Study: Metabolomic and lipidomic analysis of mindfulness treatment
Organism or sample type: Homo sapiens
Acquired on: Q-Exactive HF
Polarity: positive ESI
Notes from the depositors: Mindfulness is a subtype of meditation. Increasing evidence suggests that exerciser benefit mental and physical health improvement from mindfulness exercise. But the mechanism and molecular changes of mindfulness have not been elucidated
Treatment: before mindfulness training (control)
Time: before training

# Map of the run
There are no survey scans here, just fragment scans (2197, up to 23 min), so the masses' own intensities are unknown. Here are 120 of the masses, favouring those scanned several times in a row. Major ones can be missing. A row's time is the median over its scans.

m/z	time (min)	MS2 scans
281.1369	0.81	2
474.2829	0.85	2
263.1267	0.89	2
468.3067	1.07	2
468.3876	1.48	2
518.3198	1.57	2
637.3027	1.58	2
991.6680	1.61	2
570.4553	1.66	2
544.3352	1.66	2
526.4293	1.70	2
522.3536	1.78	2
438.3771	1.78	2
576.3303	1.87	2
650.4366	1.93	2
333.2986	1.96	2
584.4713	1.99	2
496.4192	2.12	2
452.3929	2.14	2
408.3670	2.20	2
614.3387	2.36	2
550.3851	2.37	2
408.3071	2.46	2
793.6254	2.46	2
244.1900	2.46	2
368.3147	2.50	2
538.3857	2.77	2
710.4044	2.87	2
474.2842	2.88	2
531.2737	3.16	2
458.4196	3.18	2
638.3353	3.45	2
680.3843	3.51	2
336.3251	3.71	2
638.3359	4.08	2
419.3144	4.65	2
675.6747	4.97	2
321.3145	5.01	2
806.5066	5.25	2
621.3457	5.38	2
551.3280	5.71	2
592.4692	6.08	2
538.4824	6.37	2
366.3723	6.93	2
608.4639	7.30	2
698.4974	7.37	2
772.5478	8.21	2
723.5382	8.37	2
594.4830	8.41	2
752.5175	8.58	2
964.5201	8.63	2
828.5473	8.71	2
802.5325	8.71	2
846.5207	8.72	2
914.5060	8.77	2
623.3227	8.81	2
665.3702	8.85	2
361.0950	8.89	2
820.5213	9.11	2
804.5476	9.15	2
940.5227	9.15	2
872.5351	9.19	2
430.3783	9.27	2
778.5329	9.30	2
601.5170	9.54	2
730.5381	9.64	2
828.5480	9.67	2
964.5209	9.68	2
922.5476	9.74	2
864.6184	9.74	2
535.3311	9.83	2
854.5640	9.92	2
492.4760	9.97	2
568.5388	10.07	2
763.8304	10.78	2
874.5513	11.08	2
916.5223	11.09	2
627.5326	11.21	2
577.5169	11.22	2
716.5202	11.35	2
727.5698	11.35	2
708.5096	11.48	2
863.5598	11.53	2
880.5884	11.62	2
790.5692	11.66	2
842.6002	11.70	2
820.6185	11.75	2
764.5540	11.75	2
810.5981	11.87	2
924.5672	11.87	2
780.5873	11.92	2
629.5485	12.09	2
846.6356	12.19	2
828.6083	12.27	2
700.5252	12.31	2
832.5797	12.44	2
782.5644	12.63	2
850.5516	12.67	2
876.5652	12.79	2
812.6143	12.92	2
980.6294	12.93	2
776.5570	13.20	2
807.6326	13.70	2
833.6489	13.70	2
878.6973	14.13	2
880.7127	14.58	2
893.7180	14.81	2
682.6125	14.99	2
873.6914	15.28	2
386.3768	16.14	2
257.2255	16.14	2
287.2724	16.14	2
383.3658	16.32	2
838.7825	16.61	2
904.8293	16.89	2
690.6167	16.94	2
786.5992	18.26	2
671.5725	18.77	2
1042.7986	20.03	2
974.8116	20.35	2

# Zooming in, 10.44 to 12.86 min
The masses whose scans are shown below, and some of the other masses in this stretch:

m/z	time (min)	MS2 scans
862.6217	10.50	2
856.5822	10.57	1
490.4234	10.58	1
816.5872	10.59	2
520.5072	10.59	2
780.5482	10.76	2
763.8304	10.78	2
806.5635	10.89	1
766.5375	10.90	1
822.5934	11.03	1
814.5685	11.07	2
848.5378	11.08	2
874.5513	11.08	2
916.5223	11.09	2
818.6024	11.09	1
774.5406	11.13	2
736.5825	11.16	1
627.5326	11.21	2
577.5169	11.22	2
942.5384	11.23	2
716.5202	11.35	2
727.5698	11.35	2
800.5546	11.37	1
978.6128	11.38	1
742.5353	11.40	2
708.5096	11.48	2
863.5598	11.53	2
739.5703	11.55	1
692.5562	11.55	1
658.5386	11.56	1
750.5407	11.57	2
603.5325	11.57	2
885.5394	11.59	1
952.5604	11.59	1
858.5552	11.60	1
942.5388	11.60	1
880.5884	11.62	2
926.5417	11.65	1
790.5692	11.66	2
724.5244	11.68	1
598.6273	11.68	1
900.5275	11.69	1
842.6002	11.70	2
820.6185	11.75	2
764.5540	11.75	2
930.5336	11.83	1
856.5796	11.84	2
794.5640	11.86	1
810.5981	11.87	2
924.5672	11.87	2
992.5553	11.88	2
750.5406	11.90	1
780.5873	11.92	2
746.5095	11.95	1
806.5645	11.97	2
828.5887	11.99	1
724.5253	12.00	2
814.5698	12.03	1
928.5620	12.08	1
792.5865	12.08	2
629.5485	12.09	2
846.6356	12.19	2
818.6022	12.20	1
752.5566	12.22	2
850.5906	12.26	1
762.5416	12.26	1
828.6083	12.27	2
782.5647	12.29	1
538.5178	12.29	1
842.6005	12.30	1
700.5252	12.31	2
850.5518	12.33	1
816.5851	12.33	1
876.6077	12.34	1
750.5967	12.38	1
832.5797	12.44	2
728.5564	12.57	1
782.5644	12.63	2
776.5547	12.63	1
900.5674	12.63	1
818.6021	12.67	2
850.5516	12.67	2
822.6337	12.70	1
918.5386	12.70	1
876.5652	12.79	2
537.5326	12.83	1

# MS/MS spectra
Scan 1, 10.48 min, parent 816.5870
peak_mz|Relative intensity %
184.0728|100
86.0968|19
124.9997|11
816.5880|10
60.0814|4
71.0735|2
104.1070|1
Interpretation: Tentative composition C46H84NNaO7P+. Likely class: Glycerophospholipids.
Peak formulas, by exact mass:
  m/z 60.0814 C3H10N+
  m/z 86.0968 C5H12N+
  m/z 816.5880 C46H84NNaO7P+ precursor

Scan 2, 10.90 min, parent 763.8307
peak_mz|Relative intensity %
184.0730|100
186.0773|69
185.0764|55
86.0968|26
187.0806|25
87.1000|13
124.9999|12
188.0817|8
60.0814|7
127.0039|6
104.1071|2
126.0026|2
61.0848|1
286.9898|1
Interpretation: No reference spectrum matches. No formula scored well. Fragments with one fitting formula: 86.0968 C5H12N+, 60.0814 C3H10N+.

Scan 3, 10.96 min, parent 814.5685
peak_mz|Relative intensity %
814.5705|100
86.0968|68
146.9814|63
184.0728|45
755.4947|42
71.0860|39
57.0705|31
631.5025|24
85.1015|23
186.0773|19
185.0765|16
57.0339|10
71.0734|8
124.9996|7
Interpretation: Likely the lipid PC O-38:6 (C46H82NO7P, [M+Na]+).
Peak formulas, by exact mass:
  m/z 57.0339 C3H5O+
  m/z 57.0705 C4H9+
  m/z 71.0860 C5H11+
  m/z 85.1015 C6H13+
  m/z 86.0968 C5H12N+
  m/z 146.9814 C2H5NaO4P+
  m/z 814.5705 C46H82NNaO7P+ precursor

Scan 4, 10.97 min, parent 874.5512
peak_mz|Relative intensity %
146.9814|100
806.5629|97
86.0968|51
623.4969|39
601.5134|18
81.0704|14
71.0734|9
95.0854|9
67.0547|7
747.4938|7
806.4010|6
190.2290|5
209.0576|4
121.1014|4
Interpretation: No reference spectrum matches. No formula scored well. Fragments with one fitting formula: 95.0854 C7H11+, 86.0968 C5H12N+, 81.0704 C6H9+, 67.0547 C5H7+.

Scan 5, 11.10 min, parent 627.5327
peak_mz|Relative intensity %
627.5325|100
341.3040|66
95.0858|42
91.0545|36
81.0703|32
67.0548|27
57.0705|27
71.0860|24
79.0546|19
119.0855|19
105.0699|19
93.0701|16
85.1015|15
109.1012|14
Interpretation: Tentative composition C41H71O4+.
Peak formulas, by exact mass:
  m/z 57.0705 C4H9+
  m/z 67.0548 C5H7+
  m/z 71.0860 C5H11+
  m/z 79.0546 C6H7+
  m/z 81.0703 C6H9+
  m/z 85.1015 C6H13+
  m/z 91.0545 C7H7+
  m/z 93.0701 C7H9+
  m/z 95.0858 C7H11+
  m/z 105.0699 C8H9+
  m/z 109.1012 C8H13+
  m/z 119.0855 C9H11+
  m/z 341.3040 C21H41O3+
  m/z 627.5325 C41H71O4+ precursor

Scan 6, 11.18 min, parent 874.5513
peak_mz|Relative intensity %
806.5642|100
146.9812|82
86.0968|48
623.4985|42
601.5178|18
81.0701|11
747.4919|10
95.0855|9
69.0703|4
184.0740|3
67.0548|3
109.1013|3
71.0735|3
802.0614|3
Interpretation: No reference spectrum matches. No formula scored well. Fragments with one fitting formula: 95.0855 C7H11+, 86.0968 C5H12N+, 81.0701 C6H9+.

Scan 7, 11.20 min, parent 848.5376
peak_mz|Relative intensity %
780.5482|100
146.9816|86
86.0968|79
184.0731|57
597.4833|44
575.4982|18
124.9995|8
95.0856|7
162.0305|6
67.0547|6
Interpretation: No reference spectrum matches. No formula scored well. Fragments with one fitting formula: 95.0856 C7H11+, 86.0968 C5H12N+, 67.0547 C5H7+.

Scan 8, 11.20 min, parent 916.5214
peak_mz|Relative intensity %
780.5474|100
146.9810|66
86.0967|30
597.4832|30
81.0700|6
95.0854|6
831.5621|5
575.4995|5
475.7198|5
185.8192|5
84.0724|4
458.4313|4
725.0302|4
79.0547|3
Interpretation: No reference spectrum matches. No formula scored well. Fragments with one fitting formula: 95.0854 C7H11+, 86.0967 C5H12N+, 81.0700 C6H9+.

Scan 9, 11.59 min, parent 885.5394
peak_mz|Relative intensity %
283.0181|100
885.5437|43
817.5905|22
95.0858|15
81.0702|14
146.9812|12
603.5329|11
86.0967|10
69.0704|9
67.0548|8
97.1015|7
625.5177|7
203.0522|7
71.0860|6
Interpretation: C45H83NaO13P+; most likely C45H83O13P as [M+Na]+. No structure assigned. This scan alone may not settle the call.
Peak formulas, by exact mass:
  m/z 67.0548 C5H7+
  m/z 69.0704 C5H9+
  m/z 71.0860 C5H11+
  m/z 81.0702 C6H9+
  m/z 95.0858 C7H11+
  m/z 97.1015 C7H13+
  m/z 146.9812 C2H5NaO4P+
  m/z 203.0522 C6H12NaO6+
  m/z 283.0181 C6H13NaO9P+
  m/z 885.5437 C45H83NaO13P+ precursor

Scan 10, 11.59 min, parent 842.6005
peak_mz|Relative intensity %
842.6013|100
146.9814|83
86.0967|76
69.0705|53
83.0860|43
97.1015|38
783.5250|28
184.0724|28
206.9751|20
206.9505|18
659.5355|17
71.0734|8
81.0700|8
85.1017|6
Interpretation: Likely the lipid PC O-40:6 (C48H86NO7P, [M+Na]+). Another ion of the same compound would help confirm this.
Peak formulas, by exact mass:
  m/z 69.0705 C5H9+
  m/z 81.0700 C6H9+
  m/z 83.0860 C6H11+
  m/z 85.1017 C6H13+
  m/z 86.0967 C5H12N+
  m/z 97.1015 C7H13+
  m/z 146.9814 C2H5NaO4P+
  m/z 842.6013 C48H86NNaO7P+ precursor

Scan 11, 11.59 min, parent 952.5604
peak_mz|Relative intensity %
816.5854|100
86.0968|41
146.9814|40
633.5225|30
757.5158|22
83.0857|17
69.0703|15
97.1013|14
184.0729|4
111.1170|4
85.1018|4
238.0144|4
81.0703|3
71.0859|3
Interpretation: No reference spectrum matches. No formula scored well. Fragments with one fitting formula: 97.1013 C7H13+, 86.0968 C5H12N+, 83.0857 C6H11+, 69.0703 C5H9+.

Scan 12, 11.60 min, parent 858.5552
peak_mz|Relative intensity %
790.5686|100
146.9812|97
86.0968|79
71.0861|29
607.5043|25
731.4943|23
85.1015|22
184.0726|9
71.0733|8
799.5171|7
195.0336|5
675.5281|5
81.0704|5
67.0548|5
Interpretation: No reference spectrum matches. No formula scored well. Fragments with one fitting formula: 86.0968 C5H12N+, 85.1015 C6H13+, 81.0704 C6H9+, 71.0861 C5H11+.

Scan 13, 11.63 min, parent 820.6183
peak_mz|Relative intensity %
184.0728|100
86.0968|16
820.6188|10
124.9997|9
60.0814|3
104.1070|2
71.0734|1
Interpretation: Elutes with scan 10, and together they fit one molecule, C48H86NO7P, as [M+Na]+ there and [M+H]+ here. [M+H]+ of PC O-40:6, C48H86NO7P (rule-based lipid annotation).
Peak formulas, by exact mass:
  m/z 86.0968 C5H12N+
  m/z 124.9997 C2H6O4P+
  m/z 184.0728 C5H15NO4P+
  m/z 820.6188 C48H87NO7P+ precursor

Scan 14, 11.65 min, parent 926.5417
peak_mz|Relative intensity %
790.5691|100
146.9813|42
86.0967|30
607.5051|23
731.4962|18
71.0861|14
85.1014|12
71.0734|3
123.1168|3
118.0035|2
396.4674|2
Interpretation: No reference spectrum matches. No formula scored well. Fragments with one fitting formula: 86.0967 C5H12N+, 85.1014 C6H13+, 71.0861 C5H11+.

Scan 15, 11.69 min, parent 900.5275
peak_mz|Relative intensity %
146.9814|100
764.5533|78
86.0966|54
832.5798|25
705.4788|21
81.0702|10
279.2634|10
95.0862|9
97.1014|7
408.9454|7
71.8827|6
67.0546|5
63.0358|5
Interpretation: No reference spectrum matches. No formula scored well. Fragments with one fitting formula: 97.1014 C7H13+, 95.0862 C7H11+, 86.0966 C5H12N+, 81.0702 C6H9+, 67.0546 C5H7+.

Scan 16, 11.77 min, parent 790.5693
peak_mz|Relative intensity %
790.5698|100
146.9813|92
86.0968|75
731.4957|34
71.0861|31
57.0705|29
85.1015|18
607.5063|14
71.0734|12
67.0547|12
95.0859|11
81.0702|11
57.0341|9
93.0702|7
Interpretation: A weak lead: PC O-36:4, C44H82NO7P, [M+Na]+.
Peak formulas, by exact mass:
  m/z 57.0341 C3H5O+
  m/z 57.0705 C4H9+
  m/z 67.0547 C5H7+
  m/z 71.0861 C5H11+
  m/z 81.0702 C6H9+
  m/z 85.1015 C6H13+
  m/z 86.0968 C5H12N+
  m/z 93.0702 C7H9+
  m/z 95.0859 C7H11+
  m/z 146.9813 C2H5NaO4P+
  m/z 790.5698 C44H82NNaO7P+ precursor

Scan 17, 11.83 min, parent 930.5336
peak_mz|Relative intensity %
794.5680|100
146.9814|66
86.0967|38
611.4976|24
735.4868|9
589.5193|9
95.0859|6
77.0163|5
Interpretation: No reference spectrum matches. No formula scored well. Fragments with one fitting formula: 95.0859 C7H11+, 86.0967 C5H12N+.

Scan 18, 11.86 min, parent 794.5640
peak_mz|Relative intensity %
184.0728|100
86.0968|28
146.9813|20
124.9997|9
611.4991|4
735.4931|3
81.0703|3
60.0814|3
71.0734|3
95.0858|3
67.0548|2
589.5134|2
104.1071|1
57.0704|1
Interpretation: Tentative composition C45H81NO8P+.
Peak formulas, by exact mass:
  m/z 86.0968 C5H12N+
  m/z 124.9997 C2H6O4P+
  m/z 184.0728 C5H15NO4P+

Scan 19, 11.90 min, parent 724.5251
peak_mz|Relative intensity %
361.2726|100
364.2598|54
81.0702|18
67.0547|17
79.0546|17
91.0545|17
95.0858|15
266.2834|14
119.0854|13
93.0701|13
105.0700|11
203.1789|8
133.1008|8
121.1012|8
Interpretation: Lipid PE O-36:5 (C41H74NO7P, [M+H]+); chains and positions are not fixed.
Peak formulas, by exact mass:
  m/z 67.0547 C5H7+
  m/z 79.0546 C6H7+
  m/z 81.0702 C6H9+
  m/z 91.0545 C7H7+
  m/z 93.0701 C7H9+
  m/z 95.0858 C7H11+
  m/z 105.0700 C8H9+
  m/z 119.0854 C9H11+
  m/z 121.1012 C9H13+
  m/z 133.1008 C10H13+
  m/z 203.1789 C15H23+
  m/z 266.2834 C18H36N+
  m/z 361.2726 C23H37O3+
  m/z 364.2598 C22H36O4+•

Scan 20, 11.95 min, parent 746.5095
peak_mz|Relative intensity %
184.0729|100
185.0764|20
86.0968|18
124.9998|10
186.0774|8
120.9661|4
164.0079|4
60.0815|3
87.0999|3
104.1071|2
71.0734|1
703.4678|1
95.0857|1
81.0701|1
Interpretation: Appears at about the same time as scan 19, and the two masses fit one molecule, C41H74NO7P, as [M+H]+ there and [M+Na]+ here. That would make the ion C41H74NNaO7P+.
Peak formulas, by exact mass:
  m/z 86.0968 C5H12N+

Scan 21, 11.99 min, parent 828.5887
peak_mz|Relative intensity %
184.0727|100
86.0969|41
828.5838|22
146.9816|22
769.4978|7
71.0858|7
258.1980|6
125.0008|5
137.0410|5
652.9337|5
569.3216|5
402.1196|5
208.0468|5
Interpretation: Tentative composition C47H84NNaO7P+. Another ion of the same compound would help confirm this.
Peak formulas, by exact mass:
  m/z 71.0858 C5H11+
  m/z 86.0969 C5H12N+
  m/z 146.9816 C2H5NaO4P+
  m/z 828.5838 C47H84NNaO7P+ precursor

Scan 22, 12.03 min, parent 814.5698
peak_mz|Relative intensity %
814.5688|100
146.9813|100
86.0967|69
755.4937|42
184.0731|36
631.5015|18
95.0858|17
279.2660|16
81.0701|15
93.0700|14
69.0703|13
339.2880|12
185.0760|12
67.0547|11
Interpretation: Likely the lipid PC O-38:6 (C46H82NO7P, [M+Na]+). Another ion of the same compound would help confirm this.
Peak formulas, by exact mass:
  m/z 67.0547 C5H7+
  m/z 69.0703 C5H9+
  m/z 81.0701 C6H9+
  m/z 86.0967 C5H12N+
  m/z 93.0700 C7H9+
  m/z 95.0858 C7H11+
  m/z 146.9813 C2H5NaO4P+
  m/z 279.2660 C17H36NaO+
  m/z 339.2880 C19H40NaO3+
  m/z 814.5688 C46H82NNaO7P+ precursor

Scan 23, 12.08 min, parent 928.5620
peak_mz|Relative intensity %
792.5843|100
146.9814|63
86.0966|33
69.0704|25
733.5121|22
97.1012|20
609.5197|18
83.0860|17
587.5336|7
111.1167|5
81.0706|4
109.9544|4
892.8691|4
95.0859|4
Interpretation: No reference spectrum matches. No formula scored well. Fragments with one fitting formula: 97.1012 C7H13+, 86.0966 C5H12N+, 83.0860 C6H11+, 69.0704 C5H9+.

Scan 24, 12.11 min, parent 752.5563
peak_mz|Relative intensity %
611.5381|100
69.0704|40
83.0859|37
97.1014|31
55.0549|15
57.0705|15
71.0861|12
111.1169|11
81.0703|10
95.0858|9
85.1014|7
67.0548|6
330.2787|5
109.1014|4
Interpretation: Tentative composition C43H79NO7P+. Likely class: Glycerophospholipids.
Peak formulas, by exact mass:
  m/z 55.0549 C4H7+
  m/z 57.0705 C4H9+
  m/z 67.0548 C5H7+
  m/z 69.0704 C5H9+
  m/z 71.0861 C5H11+
  m/z 81.0703 C6H9+
  m/z 83.0859 C6H11+
  m/z 85.1014 C6H13+
  m/z 95.0858 C7H11+
  m/z 97.1014 C7H13+
  m/z 109.1014 C8H13+
  m/z 111.1169 C8H15+
  m/z 330.2787 C22H36NO+
  m/z 611.5381 C41H71O3+

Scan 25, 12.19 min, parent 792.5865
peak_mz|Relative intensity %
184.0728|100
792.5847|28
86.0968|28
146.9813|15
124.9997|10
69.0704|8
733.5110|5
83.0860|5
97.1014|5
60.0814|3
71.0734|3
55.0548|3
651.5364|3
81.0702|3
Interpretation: Elutes with scan 22, and together they fit one molecule, C46H82NO7P, as [M+Na]+ there and [M+H]+ here. Lipid PC O-38:6 (C46H82NO7P, [M+H]+); chains and positions are not fixed.
Peak formulas, by exact mass:
  m/z 69.0704 C5H9+
  m/z 83.0860 C6H11+
  m/z 86.0968 C5H12N+
  m/z 97.1014 C7H13+
  m/z 124.9997 C2H6O4P+
  m/z 184.0728 C5H15NO4P+
  m/z 792.5847 C46H83NO7P+ precursor

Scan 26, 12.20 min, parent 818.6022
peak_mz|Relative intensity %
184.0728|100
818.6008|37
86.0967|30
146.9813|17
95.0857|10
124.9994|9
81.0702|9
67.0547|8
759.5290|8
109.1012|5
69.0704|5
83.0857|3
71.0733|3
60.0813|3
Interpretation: C48H85NO7P+; most likely C48H84NO7P as [M+H]+. No structure assigned. Likely class: Glycerophospholipids.
Peak formulas, by exact mass:
  m/z 67.0547 C5H7+
  m/z 69.0704 C5H9+
  m/z 81.0702 C6H9+
  m/z 86.0967 C5H12N+
  m/z 95.0857 C7H11+
  m/z 109.1012 C8H13+
  m/z 124.9994 C2H6O4P+
  m/z 184.0728 C5H15NO4P+
  m/z 818.6008 C48H85NO7P+ precursor

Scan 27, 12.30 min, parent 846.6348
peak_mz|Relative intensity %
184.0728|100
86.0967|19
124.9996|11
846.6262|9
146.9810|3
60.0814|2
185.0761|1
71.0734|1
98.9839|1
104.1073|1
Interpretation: C50H89NO7P+; most likely C50H88NO7P as [M+H]+. No structure assigned. Likely class: Glycerophospholipids. This scan alone may not settle the call.
Peak formulas, by exact mass:
  m/z 86.0967 C5H12N+
  m/z 124.9996 C2H6O4P+
  m/z 184.0728 C5H15NO4P+

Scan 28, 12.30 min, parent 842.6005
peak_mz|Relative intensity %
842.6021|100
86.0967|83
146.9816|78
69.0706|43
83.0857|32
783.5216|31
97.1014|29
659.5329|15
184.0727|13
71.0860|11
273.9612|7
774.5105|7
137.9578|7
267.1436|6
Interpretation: Likely the lipid PC O-40:6 (C48H86NO7P, [M+Na]+). Another ion of the same compound would help confirm this.
Peak formulas, by exact mass:
  m/z 69.0706 C5H9+
  m/z 71.0860 C5H11+
  m/z 83.0857 C6H11+
  m/z 86.0967 C5H12N+
  m/z 97.1014 C7H13+
  m/z 137.9578 CHNO5P+
  m/z 146.9816 C2H5NaO4P+
  m/z 842.6021 C48H86NNaO7P+ precursor

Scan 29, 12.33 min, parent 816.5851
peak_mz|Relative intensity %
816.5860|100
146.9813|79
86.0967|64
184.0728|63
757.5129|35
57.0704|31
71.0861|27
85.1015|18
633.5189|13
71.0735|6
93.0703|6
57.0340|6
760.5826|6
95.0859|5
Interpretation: Tentative composition C46H84NNaO7P+. Likely class: Glycerophospholipids.
Peak formulas, by exact mass:
  m/z 57.0340 C3H5O+
  m/z 57.0704 C4H9+
  m/z 71.0861 C5H11+
  m/z 85.1015 C6H13+
  m/z 86.0967 C5H12N+
  m/z 93.0703 C7H9+
  m/z 95.0859 C7H11+
  m/z 146.9813 C2H5NaO4P+
  m/z 757.5129 C43H75NaO7P+ (C3H9N lost)
  m/z 816.5860 C46H84NNaO7P+ precursor

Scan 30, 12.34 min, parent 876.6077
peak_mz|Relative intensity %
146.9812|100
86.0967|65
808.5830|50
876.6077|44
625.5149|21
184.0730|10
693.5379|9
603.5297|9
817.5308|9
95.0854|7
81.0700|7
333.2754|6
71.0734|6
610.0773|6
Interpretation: A weak lead: PC 40:4;O, C48H88NO9P, [M+Na]+.
Peak formulas, by exact mass:
  m/z 81.0700 C6H9+
  m/z 86.0967 C5H12N+
  m/z 95.0854 C7H11+
  m/z 146.9812 C2H5NaO4P+
  m/z 333.2754 C20H38NaO2+
  m/z 876.6077 C48H88NNaO9P+ precursor

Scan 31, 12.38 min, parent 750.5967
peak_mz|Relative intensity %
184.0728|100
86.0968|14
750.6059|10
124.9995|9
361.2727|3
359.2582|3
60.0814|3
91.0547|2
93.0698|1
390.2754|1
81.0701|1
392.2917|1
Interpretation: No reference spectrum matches. Candidate ion formulas, none certain: C41H85NO8P+ 0.58. Top candidate: [M+H]+ of C41H84NO8P. Assuming C41H85NO8P+: assigned ions: 184.0728 C5H15NO4P+, 124.9995 C2H6O4P+, 86.0968 C5H12N+.

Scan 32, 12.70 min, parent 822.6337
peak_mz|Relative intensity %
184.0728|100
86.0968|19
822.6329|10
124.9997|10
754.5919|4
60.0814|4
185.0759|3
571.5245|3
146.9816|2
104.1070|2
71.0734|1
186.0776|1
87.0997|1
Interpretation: Likely the lipid PC O-40:5 (C48H88NO7P, [M+H]+).
Peak formulas, by exact mass:
  m/z 86.0968 C5H12N+
  m/z 124.9997 C2H6O4P+
  m/z 184.0728 C5H15NO4P+
  m/z 822.6329 C48H89NO7P+ precursor

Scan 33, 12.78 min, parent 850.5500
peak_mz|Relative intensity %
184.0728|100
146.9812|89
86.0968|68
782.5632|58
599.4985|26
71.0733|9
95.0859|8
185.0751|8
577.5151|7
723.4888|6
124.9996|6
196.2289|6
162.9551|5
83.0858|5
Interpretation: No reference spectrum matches. No formula scored well. Fragments with one fitting formula: 95.0859 C7H11+, 86.0968 C5H12N+, 83.0858 C6H11+.

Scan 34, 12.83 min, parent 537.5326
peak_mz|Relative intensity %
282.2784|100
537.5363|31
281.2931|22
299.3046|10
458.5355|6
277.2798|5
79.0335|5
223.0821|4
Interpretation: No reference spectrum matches. Candidate ion formulas, none certain: C34H69N2O2+ 0.19.

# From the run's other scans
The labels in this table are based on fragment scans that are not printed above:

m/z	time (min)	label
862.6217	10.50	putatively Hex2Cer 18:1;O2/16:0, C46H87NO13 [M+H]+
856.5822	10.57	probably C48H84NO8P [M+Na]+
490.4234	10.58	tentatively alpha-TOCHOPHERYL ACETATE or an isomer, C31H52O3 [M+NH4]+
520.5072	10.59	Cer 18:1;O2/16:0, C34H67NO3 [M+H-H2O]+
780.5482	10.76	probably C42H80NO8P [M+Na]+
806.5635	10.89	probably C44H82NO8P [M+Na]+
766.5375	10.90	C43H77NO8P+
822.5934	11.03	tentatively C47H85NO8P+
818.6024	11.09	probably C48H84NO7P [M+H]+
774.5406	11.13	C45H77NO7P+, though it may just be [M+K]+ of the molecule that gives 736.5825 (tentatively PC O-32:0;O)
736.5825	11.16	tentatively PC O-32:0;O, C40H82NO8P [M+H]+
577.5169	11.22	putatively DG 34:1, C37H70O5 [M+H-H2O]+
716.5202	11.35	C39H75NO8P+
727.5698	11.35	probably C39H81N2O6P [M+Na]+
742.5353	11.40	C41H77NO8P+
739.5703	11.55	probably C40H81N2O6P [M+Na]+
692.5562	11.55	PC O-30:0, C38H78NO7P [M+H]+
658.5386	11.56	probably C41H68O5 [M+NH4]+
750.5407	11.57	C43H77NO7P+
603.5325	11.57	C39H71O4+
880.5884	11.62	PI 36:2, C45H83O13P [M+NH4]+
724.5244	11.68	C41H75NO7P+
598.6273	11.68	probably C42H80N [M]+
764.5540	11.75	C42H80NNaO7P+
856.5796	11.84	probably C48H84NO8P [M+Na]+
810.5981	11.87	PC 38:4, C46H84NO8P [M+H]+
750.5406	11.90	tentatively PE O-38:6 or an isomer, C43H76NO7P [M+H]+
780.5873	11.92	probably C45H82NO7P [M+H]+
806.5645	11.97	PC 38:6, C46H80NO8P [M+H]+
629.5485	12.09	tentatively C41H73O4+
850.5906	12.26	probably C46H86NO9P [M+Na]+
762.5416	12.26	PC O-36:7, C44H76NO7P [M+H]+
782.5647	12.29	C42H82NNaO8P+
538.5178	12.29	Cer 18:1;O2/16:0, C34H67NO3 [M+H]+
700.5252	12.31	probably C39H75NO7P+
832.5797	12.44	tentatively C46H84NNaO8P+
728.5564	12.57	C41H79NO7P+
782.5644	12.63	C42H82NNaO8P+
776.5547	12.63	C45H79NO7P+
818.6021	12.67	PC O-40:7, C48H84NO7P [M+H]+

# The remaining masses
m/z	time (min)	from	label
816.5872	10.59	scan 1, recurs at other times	tentatively C46H84NNaO7P+ (perhaps background, or a peak's tail)
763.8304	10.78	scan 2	unknown
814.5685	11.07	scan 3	likely PC O-38:6, C46H82NO7P [M+Na]+
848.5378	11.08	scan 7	unknown
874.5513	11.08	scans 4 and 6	unknown
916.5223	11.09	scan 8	unknown
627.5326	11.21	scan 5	tentatively C41H71O4+
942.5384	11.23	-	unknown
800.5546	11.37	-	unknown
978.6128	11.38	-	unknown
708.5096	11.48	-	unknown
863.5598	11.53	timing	probably [M+H]+ of the molecule that gives 885.5394 (C45H83O13P)
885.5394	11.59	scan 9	probably C45H83O13P [M+Na]+
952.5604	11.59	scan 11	unknown
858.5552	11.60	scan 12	unknown
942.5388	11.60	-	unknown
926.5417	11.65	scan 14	unknown
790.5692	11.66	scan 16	tentatively PC O-36:4, C44H82NO7P [M+Na]+
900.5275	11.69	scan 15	unknown
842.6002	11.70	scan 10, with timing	probably [M+Na]+ of the molecule that gives 820.6185 (PC O-40:6)
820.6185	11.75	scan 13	PC O-40:6, C48H86NO7P [M+H]+
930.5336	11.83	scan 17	unknown
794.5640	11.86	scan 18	tentatively C45H81NO8P+
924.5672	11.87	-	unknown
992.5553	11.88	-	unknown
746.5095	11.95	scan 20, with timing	probably [M+Na]+ of the molecule that gives 724.5253 (PE O-36:5)
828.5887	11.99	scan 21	tentatively C47H84NNaO7P+
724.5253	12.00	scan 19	PE O-36:5, C41H74NO7P [M+H]+
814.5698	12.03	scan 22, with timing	probably [M+Na]+ of the molecule that gives 792.5865 (PC O-38:6)
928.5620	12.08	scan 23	unknown
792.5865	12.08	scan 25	PC O-38:6, C46H82NO7P [M+H]+
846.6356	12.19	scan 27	probably C50H88NO7P [M+H]+
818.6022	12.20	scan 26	probably C48H84NO7P [M+H]+
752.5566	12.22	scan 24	tentatively C43H79NO7P+
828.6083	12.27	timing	probably [M+H]+ of the molecule that gives 850.5906 (C46H86NO9P)
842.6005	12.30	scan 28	likely PC O-40:6, C48H86NO7P [M+Na]+
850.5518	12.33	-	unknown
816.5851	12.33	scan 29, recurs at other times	tentatively C46H84NNaO7P+ (perhaps background, or a peak's tail)
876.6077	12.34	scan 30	tentatively PC 40:4;O, C48H88NO9P [M+Na]+
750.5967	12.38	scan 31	unknown
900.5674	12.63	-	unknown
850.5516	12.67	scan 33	unknown
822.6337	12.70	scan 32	likely PC O-40:5, C48H88NO7P [M+H]+
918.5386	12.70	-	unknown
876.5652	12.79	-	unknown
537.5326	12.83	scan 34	unknown

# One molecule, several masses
- At 11.59 min, 2 masses probably come from one molecule, C45H83O13P: 885.5394 [M+Na]+ and 863.5598 [M+H]+.
- At 11.75 min, 2 masses probably come from one molecule, PC O-40:6 (C48H86NO7P): 820.6185 [M+H]+ and 842.6002 [M+Na]+.
- At 12.00 min, 2 masses probably come from one molecule, PE O-36:5 (C41H74NO7P): 724.5253 [M+H]+ and 746.5095 [M+Na]+.
- At 12.08 min, 2 masses probably come from one molecule, PC O-38:6 (C46H82NO7P): 792.5865 [M+H]+ and 814.5698 [M+Na]+.
- At 12.26 min, 2 masses probably come from one molecule, C46H86NO9P: 850.5906 [M+Na]+ and 828.6083 [M+H]+.